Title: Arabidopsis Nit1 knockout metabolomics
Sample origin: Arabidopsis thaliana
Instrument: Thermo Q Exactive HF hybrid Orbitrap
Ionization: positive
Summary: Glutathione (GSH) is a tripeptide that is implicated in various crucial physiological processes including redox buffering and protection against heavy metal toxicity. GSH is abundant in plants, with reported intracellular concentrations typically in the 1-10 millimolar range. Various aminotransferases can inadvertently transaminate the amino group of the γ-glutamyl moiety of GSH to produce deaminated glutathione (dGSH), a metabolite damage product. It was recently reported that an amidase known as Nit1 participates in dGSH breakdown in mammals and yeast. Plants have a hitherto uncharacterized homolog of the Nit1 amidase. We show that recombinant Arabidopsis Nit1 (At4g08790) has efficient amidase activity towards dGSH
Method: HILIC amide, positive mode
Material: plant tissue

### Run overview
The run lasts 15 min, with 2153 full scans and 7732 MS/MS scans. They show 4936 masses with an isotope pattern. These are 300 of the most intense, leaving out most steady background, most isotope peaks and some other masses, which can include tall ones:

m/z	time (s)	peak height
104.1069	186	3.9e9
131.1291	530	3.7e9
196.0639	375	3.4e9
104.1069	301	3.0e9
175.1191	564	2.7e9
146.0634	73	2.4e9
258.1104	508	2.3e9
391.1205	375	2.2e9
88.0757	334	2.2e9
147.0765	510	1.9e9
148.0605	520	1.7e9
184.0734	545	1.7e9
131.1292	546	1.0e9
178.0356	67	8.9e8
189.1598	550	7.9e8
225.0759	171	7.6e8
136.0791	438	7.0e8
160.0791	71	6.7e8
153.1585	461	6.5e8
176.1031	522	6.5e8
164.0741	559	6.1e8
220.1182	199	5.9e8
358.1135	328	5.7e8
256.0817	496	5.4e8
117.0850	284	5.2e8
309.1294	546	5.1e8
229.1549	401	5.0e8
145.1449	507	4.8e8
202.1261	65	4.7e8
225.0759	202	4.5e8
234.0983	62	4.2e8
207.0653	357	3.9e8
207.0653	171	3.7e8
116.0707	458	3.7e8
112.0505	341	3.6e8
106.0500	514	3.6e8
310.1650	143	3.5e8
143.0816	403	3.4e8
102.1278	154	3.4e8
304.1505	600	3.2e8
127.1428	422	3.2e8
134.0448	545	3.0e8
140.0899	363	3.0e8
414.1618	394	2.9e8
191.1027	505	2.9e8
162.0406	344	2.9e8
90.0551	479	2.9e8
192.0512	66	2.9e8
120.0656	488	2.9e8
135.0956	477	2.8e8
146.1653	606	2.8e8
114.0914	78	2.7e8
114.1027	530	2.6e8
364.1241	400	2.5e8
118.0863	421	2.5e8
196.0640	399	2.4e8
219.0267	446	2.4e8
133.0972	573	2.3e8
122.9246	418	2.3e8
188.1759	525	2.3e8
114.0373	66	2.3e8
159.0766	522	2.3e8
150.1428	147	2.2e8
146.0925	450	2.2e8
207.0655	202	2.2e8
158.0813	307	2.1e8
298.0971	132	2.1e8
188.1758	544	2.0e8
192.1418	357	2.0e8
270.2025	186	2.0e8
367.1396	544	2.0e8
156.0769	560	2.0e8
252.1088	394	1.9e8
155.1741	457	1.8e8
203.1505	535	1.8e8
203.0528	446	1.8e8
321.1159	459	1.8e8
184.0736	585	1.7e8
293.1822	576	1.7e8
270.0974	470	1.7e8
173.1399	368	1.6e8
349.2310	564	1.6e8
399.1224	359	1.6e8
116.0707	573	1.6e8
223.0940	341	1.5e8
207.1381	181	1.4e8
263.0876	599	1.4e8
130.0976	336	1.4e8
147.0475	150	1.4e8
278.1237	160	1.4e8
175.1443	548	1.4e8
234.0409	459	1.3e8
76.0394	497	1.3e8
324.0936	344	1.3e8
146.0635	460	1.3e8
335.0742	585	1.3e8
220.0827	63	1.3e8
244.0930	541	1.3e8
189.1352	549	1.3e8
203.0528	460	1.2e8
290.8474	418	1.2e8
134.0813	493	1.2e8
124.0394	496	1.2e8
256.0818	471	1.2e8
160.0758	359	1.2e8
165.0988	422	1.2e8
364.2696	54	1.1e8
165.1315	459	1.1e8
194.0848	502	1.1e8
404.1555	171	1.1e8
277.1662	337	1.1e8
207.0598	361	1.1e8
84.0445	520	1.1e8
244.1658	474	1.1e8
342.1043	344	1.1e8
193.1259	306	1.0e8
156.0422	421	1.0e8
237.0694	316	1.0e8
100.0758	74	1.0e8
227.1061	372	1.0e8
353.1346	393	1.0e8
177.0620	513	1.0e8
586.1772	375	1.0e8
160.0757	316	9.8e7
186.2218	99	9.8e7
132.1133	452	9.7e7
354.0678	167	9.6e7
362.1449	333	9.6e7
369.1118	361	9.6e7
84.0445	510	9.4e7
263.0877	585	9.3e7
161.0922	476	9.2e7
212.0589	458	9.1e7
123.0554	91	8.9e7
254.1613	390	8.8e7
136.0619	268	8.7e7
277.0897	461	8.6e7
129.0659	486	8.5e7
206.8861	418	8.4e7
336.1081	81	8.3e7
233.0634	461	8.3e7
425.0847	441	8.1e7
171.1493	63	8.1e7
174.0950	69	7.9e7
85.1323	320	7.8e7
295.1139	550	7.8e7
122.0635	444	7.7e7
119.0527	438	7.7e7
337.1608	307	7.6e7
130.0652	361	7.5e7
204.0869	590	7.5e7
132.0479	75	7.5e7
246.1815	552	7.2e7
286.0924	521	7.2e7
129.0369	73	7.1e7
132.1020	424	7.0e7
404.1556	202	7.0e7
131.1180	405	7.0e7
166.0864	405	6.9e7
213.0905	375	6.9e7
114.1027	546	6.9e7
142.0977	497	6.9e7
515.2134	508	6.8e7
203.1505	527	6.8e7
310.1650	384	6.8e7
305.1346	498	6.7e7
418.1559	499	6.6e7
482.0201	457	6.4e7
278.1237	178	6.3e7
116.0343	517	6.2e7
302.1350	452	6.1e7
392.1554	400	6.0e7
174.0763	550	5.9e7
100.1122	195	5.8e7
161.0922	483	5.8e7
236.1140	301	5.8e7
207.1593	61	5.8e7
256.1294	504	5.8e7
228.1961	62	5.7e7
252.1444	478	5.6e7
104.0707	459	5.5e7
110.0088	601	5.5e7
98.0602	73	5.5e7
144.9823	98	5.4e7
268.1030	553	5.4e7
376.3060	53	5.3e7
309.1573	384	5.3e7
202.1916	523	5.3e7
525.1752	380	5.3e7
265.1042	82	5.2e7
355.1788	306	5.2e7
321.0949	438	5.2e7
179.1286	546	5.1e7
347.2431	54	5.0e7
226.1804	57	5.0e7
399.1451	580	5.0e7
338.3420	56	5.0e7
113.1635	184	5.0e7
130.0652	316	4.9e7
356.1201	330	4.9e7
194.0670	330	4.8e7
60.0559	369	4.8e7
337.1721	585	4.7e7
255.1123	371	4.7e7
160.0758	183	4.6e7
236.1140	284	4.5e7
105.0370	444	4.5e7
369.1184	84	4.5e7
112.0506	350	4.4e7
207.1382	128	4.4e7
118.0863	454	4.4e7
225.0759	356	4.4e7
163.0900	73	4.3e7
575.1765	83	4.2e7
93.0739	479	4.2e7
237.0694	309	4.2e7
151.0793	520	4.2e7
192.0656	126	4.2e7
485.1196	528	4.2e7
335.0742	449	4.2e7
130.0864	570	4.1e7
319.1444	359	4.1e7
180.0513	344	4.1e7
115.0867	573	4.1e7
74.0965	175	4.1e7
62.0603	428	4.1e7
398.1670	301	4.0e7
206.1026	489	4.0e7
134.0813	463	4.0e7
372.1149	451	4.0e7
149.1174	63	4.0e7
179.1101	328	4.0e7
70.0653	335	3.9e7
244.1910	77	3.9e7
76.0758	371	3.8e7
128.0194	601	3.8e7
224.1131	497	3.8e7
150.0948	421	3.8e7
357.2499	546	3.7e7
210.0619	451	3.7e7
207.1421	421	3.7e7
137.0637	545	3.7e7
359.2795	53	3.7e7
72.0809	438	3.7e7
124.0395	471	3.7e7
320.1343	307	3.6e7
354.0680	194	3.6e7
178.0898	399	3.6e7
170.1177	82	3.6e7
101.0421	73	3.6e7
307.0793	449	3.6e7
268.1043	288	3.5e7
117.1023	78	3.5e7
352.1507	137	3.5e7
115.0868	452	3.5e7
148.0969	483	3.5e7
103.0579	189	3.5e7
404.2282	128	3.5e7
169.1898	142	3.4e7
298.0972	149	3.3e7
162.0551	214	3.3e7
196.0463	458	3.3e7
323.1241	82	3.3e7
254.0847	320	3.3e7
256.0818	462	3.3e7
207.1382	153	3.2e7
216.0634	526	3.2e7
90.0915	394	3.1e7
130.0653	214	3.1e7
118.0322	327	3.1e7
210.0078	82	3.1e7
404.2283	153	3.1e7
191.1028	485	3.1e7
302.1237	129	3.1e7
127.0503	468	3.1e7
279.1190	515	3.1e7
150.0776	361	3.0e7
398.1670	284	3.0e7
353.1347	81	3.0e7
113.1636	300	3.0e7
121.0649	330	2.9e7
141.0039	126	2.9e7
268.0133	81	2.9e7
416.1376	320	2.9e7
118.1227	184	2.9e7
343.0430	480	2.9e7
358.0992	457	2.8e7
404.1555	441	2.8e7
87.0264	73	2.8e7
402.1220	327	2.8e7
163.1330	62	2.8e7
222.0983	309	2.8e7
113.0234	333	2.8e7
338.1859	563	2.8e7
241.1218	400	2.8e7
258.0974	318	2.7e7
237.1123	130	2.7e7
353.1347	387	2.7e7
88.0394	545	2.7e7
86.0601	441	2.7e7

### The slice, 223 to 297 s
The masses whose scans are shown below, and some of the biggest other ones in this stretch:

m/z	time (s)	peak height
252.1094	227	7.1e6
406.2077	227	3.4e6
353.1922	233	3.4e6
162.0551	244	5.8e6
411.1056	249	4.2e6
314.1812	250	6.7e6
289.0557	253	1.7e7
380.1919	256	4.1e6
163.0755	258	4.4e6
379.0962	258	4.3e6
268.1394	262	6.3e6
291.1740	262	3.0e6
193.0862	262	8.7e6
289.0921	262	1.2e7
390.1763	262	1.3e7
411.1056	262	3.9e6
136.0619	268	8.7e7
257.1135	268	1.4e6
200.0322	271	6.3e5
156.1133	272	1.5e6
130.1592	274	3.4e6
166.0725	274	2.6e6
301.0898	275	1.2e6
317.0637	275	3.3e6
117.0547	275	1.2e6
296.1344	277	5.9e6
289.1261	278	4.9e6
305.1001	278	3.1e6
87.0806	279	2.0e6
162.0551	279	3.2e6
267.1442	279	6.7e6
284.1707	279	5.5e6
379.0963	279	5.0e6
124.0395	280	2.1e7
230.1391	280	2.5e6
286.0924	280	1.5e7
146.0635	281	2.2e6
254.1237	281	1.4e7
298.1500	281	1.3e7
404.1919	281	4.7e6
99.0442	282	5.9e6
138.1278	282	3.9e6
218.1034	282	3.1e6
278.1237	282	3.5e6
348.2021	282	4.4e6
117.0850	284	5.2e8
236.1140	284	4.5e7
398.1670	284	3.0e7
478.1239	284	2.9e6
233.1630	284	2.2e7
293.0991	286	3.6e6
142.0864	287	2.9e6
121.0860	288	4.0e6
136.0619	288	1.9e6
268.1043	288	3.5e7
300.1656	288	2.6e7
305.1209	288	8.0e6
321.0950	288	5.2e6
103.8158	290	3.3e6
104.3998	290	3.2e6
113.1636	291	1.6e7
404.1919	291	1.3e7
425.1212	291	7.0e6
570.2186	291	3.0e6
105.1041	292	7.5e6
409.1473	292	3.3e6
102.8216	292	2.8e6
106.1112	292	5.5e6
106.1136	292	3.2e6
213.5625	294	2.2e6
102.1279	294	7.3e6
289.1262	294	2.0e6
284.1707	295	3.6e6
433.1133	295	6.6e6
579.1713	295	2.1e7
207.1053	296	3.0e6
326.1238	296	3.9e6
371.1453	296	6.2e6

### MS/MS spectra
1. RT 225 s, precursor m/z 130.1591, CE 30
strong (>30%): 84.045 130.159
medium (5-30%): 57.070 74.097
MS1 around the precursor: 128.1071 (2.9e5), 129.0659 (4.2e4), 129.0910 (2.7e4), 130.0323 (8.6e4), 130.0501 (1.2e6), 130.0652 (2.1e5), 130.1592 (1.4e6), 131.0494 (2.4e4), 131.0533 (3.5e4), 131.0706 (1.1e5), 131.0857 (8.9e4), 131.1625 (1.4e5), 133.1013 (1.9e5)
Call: Ion formula C8H20N+; adduct and structure open. The spectrum may be mixed.

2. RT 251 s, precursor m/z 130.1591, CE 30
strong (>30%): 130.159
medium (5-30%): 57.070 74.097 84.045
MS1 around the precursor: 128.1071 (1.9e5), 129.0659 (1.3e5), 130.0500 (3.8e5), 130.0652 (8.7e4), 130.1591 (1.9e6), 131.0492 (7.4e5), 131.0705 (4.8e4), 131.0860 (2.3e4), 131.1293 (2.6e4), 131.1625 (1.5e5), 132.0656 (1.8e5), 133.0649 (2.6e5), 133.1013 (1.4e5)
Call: Ion formula C8H20N+; adduct and structure open. (p = 1.00). Class: Organonitrogen compounds.
Fragment ions: 57.070 = C4H9+; 74.097 = C4H12N+; 130.159 = C8H20N+ (precursor)

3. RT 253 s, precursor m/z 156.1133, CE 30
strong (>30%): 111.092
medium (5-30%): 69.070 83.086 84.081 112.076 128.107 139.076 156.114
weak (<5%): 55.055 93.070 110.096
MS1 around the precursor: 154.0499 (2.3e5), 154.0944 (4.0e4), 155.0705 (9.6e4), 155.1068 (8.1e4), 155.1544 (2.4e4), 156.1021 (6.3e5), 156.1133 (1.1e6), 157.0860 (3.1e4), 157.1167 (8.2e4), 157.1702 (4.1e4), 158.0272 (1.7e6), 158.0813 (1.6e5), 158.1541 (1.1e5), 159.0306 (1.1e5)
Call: Likely formula C7H13N3O ([M+H]+, ion C7H14N3O+). (p = 0.71). Class: Carboxylic acids and derivatives.
Fragment ions: 55.055 = C4H7+; 69.070 = C5H9+; 83.086 = C6H11+; 84.081 = C5H10N+; 111.092 = C6H11N2+; 112.076 = C6H10NO+; 156.114 = C7H14N3O+ (precursor)

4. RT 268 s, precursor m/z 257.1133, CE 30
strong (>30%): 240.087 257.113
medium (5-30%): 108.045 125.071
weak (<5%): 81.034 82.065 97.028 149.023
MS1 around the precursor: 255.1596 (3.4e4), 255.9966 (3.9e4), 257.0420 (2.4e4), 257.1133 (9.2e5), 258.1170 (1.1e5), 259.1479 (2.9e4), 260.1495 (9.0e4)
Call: Tentatively 1-(beta-Ribofuranosyl)-1,4-dihydronicotinamide, NC(=O)C1=CN(C2OC(CO)C(O)C2O)C=CC1 (C11H16N2O5, [M+H]+). (p = 0.59).
Structure candidates for C11H16N2O5 [M+H]+, most likely first: 1-(beta-Ribofuranosyl)-1,4-dihydronicotinamide, NC(=O)C1=CN(C2OC(CO)C(O)C2O)C=CC1: 59%; NC(=O)C1=CN(C2(O)COC(CO)C2O)C=CC1: 3%; something else: 38%
Fragment ions: 81.034 = C5H5O+; 82.065 = C5H8N+; 97.028 = C5H5O2+; 108.045 = C6H6NO+; 125.071 = C6H9N2O+; 149.023 = C8H5O3+; 240.087 = C11H14NO5+; 257.113 = C11H17N2O5+ (precursor)

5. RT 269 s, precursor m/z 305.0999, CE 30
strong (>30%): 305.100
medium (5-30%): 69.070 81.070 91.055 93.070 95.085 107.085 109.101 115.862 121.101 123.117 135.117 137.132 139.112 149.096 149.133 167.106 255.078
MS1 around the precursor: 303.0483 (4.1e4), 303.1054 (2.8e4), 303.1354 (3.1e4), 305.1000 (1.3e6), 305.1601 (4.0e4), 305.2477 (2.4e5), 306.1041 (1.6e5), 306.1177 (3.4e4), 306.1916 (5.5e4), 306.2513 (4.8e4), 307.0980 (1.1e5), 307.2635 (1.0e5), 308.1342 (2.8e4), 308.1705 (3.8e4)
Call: Likely formula C14H18O6 ([M+Na]+, ion C14H18NaO6+). This scan alone may not settle the call. (p = 0.72).
Fragment ions: 69.070 = C5H9+; 81.070 = C6H9+; 91.055 = C7H7+; 93.070 = C7H9+; 95.085 = C7H11+; 107.085 = C8H11+; 109.101 = C8H13+; 121.101 = C9H13+; 123.117 = C9H15+; 135.117 = C10H15+; 137.132 = C10H17+; 139.112 = C9H15O+; 149.096 = C10H13O+; 149.133 = C11H17+; 167.106 = C10H15O2+; 305.100 = C14H18NaO6+ (precursor)

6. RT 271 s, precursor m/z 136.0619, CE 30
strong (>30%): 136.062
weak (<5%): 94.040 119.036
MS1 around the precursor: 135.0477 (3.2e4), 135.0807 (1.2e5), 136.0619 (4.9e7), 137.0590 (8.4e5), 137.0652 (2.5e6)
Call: Ion formula C5H6N5+; adduct and structure open. (p = 1.00).
Fragment ions: 94.040 = C4H4N3+; 119.036 = C5H3N4+; 136.062 = C5H6N5+ (precursor)

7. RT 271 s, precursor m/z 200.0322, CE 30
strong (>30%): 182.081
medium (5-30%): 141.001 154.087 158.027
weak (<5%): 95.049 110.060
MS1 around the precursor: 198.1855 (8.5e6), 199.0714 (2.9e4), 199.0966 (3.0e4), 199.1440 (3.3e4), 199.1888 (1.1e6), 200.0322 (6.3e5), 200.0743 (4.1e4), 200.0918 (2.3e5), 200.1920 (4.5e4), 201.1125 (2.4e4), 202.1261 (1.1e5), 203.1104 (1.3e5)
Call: Ion formula C6H11KNO4+; adduct and structure open. Another ion of the same compound would help confirm this. Much of the strong signal is not assigned to this ion.

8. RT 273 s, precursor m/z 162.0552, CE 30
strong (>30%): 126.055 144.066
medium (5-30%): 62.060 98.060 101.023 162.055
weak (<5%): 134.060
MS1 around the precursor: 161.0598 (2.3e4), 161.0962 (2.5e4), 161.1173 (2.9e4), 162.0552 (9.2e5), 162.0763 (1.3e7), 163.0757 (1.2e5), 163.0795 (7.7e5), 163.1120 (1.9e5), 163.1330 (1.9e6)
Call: Ion formula C9H8NO2+; adduct and structure open. The spectrum may be mixed.

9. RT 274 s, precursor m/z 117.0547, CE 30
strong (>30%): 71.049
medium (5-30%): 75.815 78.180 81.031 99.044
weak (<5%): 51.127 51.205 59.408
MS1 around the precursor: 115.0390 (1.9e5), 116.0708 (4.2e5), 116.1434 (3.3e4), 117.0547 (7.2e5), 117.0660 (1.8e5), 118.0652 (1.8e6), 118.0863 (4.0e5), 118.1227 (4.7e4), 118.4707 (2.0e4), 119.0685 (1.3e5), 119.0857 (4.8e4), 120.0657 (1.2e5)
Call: Likely formula C5H8O3 ([M+H]+, ion C5H9O3+). (p = 0.92).
Structure candidates for C5H8O3 [M+H]+, most likely first: Levulinic acid, CC(=O)CCC(=O)O: 41%; 4-hydroxypent-2-enoic acid, CC(O)C=CC(=O)O: 5%; 4-methyloxetane-2-carboxylic acid, CC1CC(C(=O)O)O1: 4%; something else: 50%
Fragment ions: 71.049 = C4H7O+; 99.044 = C5H7O2+

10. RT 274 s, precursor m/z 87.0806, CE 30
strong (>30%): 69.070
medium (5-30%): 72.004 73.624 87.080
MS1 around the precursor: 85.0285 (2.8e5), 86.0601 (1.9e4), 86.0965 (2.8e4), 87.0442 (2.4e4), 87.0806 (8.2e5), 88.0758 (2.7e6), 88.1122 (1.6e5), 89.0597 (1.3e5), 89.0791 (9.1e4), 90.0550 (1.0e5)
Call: Likely formula C5H10O ([M+H]+, ion C5H11O+). (p = 0.87).
Structure candidates for C5H10O [M+H]+, most likely first: Cyclopentanol, OC1CCCC1: 15%; Methyl isopropyl ketone, CC(=O)C(C)C: 9%; Isovaleraldehyde, CC(C)CC=O: 4%; 2-methyl-3-buten-2-ol, C=CC(C)(C)O: 4%; Tetrahydropyran, C1CCOCC1: 3%; something else: 65%
Fragment ions: 69.070 = C5H9+; 87.080 = C5H11O+ (precursor)

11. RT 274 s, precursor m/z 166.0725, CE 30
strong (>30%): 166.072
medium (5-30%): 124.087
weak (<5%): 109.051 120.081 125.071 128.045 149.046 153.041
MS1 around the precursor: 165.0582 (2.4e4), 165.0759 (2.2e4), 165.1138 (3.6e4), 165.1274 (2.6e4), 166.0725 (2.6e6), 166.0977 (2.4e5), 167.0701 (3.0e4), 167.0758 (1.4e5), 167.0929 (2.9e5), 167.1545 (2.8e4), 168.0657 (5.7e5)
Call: Ion formula probably C6H8N5O+.

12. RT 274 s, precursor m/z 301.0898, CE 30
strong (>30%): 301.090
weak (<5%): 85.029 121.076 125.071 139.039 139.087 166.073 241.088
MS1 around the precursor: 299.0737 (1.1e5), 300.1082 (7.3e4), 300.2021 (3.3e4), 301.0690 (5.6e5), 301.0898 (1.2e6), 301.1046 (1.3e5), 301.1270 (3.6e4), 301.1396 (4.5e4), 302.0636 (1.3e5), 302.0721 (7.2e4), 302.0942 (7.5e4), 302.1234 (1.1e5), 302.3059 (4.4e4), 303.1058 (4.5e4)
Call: Ion formula C11H18NaO8+; adduct and structure open. Another ion of the same compound would help confirm this.

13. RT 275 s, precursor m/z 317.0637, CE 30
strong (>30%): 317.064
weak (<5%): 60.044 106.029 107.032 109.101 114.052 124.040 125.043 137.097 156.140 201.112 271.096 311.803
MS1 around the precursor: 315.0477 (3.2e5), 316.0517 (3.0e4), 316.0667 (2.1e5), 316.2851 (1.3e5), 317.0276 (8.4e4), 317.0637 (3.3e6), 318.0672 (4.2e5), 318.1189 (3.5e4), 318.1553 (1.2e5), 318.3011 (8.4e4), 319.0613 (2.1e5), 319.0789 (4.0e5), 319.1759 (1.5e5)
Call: Ion formula C11H18KO8+; adduct and structure open. Another ion of the same compound would help confirm this.

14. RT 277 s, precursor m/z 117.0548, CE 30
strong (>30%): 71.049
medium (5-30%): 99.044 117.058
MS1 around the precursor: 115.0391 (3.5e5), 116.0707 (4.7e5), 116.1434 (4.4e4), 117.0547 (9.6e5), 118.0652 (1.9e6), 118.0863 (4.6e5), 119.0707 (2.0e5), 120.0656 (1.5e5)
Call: Likely formula C5H8O3 ([M+H]+, ion C5H9O3+). (p = 0.84).
Structure candidates for C5H8O3 [M+H]+, most likely first: 4-hydroxy-5-methyloxolan-3-one, CC1OCC(=O)C1O: 14%; 4-methyloxetane-2-carboxylic acid, CC1CC(C(=O)O)O1: 8%; 2-hydroxy-5-methyloxolan-3-one, CC1CC(=O)C(O)O1: 5%; something else: 73%
Fragment ions: 71.049 = C4H7O+; 99.044 = C5H7O2+

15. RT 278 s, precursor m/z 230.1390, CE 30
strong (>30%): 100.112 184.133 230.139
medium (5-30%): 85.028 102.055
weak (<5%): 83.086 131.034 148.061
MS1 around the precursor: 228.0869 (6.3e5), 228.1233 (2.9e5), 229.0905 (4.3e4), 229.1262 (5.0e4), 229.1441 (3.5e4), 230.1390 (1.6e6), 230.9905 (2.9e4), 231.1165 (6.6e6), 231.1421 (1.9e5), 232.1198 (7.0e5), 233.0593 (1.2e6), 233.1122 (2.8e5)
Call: Tentatively 2-(cyclohexylamino)pentanedioic acid, O=C(O)CCC(NC1CCCCC1)C(=O)O (C11H19NO4, [M+H]+). (p = 0.61).
Structure candidates for C11H19NO4 [M+H]+, most likely first: 2-(cyclohexylamino)pentanedioic acid, O=C(O)CCC(NC1CCCCC1)C(=O)O: 61%; something else: 39%
Fragment ions: 85.028 = C4H5O2+; 100.112 = C6H14N+; 102.055 = C4H8NO2+; 184.133 = C10H18NO2+; 230.139 = C11H20NO4+ (precursor)

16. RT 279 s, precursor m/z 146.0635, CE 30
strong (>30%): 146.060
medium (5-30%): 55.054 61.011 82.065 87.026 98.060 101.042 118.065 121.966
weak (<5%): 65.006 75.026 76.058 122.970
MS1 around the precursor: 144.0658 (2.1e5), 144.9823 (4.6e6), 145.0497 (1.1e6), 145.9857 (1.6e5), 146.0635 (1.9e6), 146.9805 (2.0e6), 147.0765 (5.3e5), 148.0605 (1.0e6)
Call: Losses from the precursor: CH3NO to 101.042, CH4S to 98.060. Ranked ion formulas (unconfirmed): C6H12NOS+ 0.85. Under C6H12NOS+: fragment formulas: 101.042 C5H9S+, 98.060 C5H8NO+, 87.026 C4H7S+, 82.065 C5H8N+, 75.026 C3H7S+, 65.006 CH5OS+, 61.011 C2H5S+, 55.054 C4H7+.

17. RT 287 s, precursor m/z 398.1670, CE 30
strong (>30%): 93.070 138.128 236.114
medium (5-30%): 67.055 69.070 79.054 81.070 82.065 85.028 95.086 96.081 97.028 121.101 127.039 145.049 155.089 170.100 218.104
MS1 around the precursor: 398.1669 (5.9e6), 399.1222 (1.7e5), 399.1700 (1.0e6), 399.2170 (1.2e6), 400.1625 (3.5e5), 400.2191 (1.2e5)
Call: Tentatively 8-methylthiooctylglucosinolate, CSCCCCCCCCC(=NO)SC1OC(CO)C(O)C(O)C1O or a related isomer (C16H31NO6S2, [M+H]+). (p = 0.63). Class: Organooxygen compounds.
Structure candidates for C16H31NO6S2 [M+H]+, most likely first: 8-methylthiooctylglucosinolate, CSCCCCCCCCC(=NO)SC1OC(CO)C(O)C(O)C1O: 32%; something else: 68%
Fragment ions: 67.055 = C5H7+; 69.070 = C5H9+; 79.054 = C6H7+; 81.070 = C6H9+; 82.065 = C5H8N+; 85.028 = C4H5O2+; 93.070 = C7H9+; 95.086 = C7H11+; 96.081 = C6H10N+; 97.028 = C5H5O2+; 121.101 = C9H13+; 127.039 = C6H7O3+; 138.128 = C9H16N+; 145.049 = C6H9O4+; 155.089 = C9H15S+; 170.100 = C9H16NS+; 218.104 = C10H20NS2+; 236.114 = C10H22NOS2+

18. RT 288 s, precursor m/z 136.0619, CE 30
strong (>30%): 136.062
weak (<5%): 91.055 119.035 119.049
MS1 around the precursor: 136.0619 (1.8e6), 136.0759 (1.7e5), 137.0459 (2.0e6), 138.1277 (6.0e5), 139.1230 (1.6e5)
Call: Ion formula C5H6N5+; adduct and structure open.

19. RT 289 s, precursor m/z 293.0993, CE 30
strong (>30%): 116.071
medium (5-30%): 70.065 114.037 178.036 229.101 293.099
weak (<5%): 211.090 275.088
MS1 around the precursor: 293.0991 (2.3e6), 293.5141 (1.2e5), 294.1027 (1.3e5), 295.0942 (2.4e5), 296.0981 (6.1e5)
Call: Likely formula C11H20N2O3S2 ([M+H]+, ion C11H21N2O3S2+). (p = 0.86). Class: Carboxylic acids and derivatives.
Fragment ions: 70.065 = C4H8N+; 114.037 = C5H8NS+; 116.071 = C5H10NO2+; 178.036 = C6H12NOS2+; 229.101 = C10H17N2O2S+; 293.099 = C11H21N2O3S2+ (precursor)

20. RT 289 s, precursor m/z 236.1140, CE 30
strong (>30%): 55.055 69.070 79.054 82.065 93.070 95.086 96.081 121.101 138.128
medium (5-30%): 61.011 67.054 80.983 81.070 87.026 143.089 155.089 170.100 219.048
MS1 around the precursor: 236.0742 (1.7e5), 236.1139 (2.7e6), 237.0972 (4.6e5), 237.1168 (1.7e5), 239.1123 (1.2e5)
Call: Comes out with scan 17, which has this ion among its fragments, so it may be a piece formed before the scan. From this scan alone: Ion formula probably C10H22NOS2+. (p = 0.58).
Structure candidates for C10H21NOS2 [M+H]+, most likely first: 9-[(methylthio)nonyl]thiohydroximic acid, CSCCCCCCCCC(S)=NO: 41%; something else: 59%
Fragment ions: 55.055 = C4H7+; 61.011 = C2H5S+; 67.054 = C5H7+; 69.070 = C5H9+; 79.054 = C6H7+; 80.983 = CH5S2+; 81.070 = C6H9+; 82.065 = C5H8N+; 87.026 = C4H7S+; 93.070 = C7H9+; 95.086 = C7H11+; 96.081 = C6H10N+; 121.101 = C9H13+; 138.128 = C9H16N+; 143.089 = C8H15S+; 155.089 = C9H15S+; 170.100 = C9H16NS+

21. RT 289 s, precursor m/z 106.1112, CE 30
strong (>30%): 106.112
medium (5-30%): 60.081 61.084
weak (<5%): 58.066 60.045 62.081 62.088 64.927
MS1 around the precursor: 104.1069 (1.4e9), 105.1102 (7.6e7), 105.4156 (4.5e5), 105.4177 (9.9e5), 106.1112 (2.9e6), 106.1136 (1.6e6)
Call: By mass alone: 60.081 C3H10N+.

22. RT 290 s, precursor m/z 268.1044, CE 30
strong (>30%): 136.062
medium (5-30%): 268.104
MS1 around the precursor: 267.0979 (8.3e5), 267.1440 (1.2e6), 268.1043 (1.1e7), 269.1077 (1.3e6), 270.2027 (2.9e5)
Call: [M+H]+ of C10H13N5O4; probably Adenosine, Nc1ncnc2c1ncn2C1OC(CO)C(O)C1O or a near isomer. This scan alone may not settle the call. (p = 0.71).
Structure candidates for C10H13N5O4 [M+H]+, most likely first: Adenosine, Nc1ncnc2c1ncn2C1OC(CO)C(O)C1O: 44%; something else: 56%
Fragment ions: 136.062 = C5H6N5+; 268.104 = C10H14N5O4+ (precursor)

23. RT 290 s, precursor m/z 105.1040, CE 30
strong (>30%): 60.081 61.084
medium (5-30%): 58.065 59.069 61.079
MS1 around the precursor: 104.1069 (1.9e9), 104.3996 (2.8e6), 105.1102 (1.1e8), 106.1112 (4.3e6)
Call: By mass alone: 60.081 C3H10N+, 58.065 C3H8N+. The spectrum may be mixed.

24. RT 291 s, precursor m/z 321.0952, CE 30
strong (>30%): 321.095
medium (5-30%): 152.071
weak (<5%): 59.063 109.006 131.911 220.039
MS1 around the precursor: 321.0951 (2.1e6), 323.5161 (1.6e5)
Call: Ion formula C11H22KO8+; adduct and structure open. Another ion of the same compound would help confirm this.

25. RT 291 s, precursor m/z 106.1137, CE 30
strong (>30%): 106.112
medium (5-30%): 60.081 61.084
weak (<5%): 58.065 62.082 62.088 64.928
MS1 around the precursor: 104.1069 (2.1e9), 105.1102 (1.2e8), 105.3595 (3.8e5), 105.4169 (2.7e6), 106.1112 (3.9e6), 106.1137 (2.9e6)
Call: [M]+ of C5H14NO, probably Choline, C[N+](C)(C)CCO. (p = 0.82) Class: Organonitrogen compounds. What was isolated is the M+2 isotope of that ion.

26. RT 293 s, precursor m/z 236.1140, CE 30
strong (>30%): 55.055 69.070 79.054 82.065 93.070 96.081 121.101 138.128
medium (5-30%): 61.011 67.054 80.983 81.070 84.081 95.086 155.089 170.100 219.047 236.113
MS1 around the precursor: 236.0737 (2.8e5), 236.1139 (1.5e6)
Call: Elutes with scan 17, which has this ion among its fragments, so it may be a piece formed before the scan. Without that clue: Ion formula probably C10H22NOS2+. (p = 0.58).
Structure candidates for C10H21NOS2 [M+H]+, most likely first: 9-[(methylthio)nonyl]thiohydroximic acid, CSCCCCCCCCC(S)=NO: 41%; something else: 59%
Fragment ions: 55.055 = C4H7+; 61.011 = C2H5S+; 67.054 = C5H7+; 69.070 = C5H9+; 79.054 = C6H7+; 80.983 = CH5S2+; 81.070 = C6H9+; 82.065 = C5H8N+; 84.081 = C5H10N+; 93.070 = C7H9+; 95.086 = C7H11+; 96.081 = C6H10N+; 121.101 = C9H13+; 138.128 = C9H16N+; 155.089 = C9H15S+; 170.100 = C9H16NS+; 236.113 = C10H22NOS2+ (precursor)

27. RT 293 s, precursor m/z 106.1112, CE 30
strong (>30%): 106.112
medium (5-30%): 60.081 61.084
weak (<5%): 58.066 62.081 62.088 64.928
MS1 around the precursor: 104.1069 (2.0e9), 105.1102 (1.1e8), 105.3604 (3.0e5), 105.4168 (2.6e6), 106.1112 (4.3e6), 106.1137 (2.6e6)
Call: By mass alone: 60.081 C3H10N+.

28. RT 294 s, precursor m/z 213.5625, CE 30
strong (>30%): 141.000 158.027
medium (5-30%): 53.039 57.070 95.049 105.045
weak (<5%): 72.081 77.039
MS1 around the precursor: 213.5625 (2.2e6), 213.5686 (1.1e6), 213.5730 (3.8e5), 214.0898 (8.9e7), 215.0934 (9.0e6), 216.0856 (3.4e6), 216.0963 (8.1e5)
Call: No confident match or formula.

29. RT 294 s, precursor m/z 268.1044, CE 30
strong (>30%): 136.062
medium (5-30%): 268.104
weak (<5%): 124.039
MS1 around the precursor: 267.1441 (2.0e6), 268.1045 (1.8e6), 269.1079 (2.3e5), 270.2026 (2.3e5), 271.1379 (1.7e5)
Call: [M+H]+ of C10H13N5O4, probably Adenosine, Nc1ncnc2c1ncn2C1OC(CO)C(O)C1O. (p = 0.81).
Structure candidates for C10H13N5O4 [M+H]+, most likely first: Adenosine, Nc1ncnc2c1ncn2C1OC(CO)C(O)C1O: 81%; something else: 19%
Fragment ions: 136.062 = C5H6N5+ protonated adenine; 268.104 = C10H14N5O4+ (precursor)

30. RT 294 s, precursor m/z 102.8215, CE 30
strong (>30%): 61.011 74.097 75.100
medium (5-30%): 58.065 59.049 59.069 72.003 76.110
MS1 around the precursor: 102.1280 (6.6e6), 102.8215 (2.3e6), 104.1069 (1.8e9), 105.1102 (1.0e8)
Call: Unassigned.

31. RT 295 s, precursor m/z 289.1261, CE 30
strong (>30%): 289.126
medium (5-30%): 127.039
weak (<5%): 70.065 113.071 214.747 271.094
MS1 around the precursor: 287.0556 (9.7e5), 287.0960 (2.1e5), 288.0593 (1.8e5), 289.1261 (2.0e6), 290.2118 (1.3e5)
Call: By mass alone: 113.071 C5H9N2O+, 70.065 C4H8N+.

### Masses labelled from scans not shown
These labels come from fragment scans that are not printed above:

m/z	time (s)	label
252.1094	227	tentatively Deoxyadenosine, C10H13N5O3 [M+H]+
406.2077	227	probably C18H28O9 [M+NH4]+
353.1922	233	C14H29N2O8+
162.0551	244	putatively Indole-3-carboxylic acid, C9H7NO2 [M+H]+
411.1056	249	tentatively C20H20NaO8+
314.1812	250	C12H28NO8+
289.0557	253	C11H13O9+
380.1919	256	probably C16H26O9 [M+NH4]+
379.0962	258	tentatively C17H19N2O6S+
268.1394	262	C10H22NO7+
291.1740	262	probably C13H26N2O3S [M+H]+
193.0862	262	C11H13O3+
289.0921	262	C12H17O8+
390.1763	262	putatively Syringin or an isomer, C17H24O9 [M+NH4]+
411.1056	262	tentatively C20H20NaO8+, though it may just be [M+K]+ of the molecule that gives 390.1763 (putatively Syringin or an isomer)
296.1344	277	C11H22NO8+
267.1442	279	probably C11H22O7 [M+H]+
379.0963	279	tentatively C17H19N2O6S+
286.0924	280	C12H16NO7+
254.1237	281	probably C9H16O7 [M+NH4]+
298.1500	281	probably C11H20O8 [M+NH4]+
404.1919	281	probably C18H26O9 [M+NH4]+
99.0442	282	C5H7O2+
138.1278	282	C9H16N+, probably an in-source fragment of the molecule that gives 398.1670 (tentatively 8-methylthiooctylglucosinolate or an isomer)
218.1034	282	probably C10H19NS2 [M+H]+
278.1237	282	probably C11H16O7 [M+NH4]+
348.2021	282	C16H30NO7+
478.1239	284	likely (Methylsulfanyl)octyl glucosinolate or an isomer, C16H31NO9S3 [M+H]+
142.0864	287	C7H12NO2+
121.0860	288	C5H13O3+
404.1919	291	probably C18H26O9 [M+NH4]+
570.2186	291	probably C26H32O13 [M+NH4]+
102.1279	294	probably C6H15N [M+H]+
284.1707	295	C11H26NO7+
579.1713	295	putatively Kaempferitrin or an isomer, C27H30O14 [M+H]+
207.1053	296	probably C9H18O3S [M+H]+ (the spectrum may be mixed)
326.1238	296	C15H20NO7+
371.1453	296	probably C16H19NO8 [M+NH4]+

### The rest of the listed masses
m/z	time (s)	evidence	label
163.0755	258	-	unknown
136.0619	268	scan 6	C5H6N5+
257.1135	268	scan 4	tentatively 1-(beta-Ribofuranosyl)-1,4-dihydronicotinamide, C11H16N2O5 [M+H]+
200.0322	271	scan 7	probably C6H11KNO4+ (the spectrum may be mixed)
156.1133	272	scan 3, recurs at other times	probably C7H13N3O [M+H]+ (perhaps background, or a peak's tail)
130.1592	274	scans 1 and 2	probably C8H20N+ (the spectrum may be mixed)
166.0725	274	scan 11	tentatively C6H8N5O+
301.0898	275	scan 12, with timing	probably [M+Na]+ of the molecule that gives 296.1344 (C11H18O8)
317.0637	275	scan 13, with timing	probably [M+K]+ of the molecule that gives 296.1344 (C11H18O8)
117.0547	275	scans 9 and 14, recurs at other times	probably C5H8O3 [M+H]+ (perhaps background, or a peak's tail)
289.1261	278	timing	probably [M+Na]+ of the molecule that gives 267.1442 (C11H22O7)
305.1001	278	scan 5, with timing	probably C14H18O6 [M+Na]+, though it may just be [M+K]+ of the molecule that gives 267.1442 (C11H22O7)
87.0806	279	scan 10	probably C5H10O [M+H]+
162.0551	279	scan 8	probably C9H8NO2+ (the spectrum may be mixed)
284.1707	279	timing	probably [M+NH4]+ of the molecule that gives 267.1442 (C11H22O7)
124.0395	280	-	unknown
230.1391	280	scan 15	tentatively 2-(cyclohexylamino)pentanedioic acid, C11H19NO4 [M+H]+
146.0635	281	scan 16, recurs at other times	unknown (perhaps background, or a peak's tail)
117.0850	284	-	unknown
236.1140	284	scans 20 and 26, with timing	C10H22NOS2+, probably an in-source fragment of the molecule that gives 398.1670 (tentatively 8-methylthiooctylglucosinolate or an isomer)
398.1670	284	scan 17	tentatively 8-methylthiooctylglucosinolate or an isomer, C16H31NO6S2 [M+H]+
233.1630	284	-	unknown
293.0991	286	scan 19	probably C11H20N2O3S2 [M+H]+
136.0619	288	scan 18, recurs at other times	probably C5H6N5+ (perhaps background, or a peak's tail)
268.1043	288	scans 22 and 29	likely Adenosine or an isomer, C10H13N5O4 [M+H]+
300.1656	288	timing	probably [M+NH4]+ of the molecule that gives 321.0950 (C11H22O8)
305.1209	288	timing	probably [M+Na]+ of the molecule that gives 321.0950 (C11H22O8)
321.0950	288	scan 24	probably C11H22KO8+, which with 305.1209 and 300.1656 fits [M+K]+ of C11H22O8
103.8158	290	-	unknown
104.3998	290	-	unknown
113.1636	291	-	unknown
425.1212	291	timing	probably [M+K]+ of the molecule that gives 404.1919 (C18H26O9)
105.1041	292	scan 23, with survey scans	probably an isotope peak of 104.1069
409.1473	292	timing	probably [M+Na]+ of the molecule that gives 404.1919 (C18H26O9)
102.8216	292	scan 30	unknown
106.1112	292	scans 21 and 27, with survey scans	probably an isotope peak of 104.1069
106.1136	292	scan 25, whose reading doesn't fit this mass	unknown
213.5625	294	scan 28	unknown
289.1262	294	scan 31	unknown
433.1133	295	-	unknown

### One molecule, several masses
- At 277 s, 3 masses probably come from one molecule, C11H18O8: 296.1344 [M+NH4]+, 301.0898 [M+Na]+ and 317.0637 [M+K]+.
- At 279 s, 3 masses probably come from one molecule, C11H22O7: 267.1442 [M+H]+, 289.1261 [M+Na]+ and 284.1707 [M+NH4]+.
- At 284 s, 3 masses probably come from one molecule, tentatively 8-methylthiooctylglucosinolate or an isomer (C16H31NO6S2): 398.1670 [M+H]+, 138.1278 fragment and 236.1140 fragment.
- At 288 s, 3 masses probably come from one molecule, C11H22O8: 321.0950 [M+K]+, 305.1209 [M+Na]+ and 300.1656 [M+NH4]+.
- At 291 s, 3 masses probably come from one molecule, C18H26O9: 404.1919 [M+NH4]+, 409.1473 [M+Na]+ and 425.1212 [M+K]+.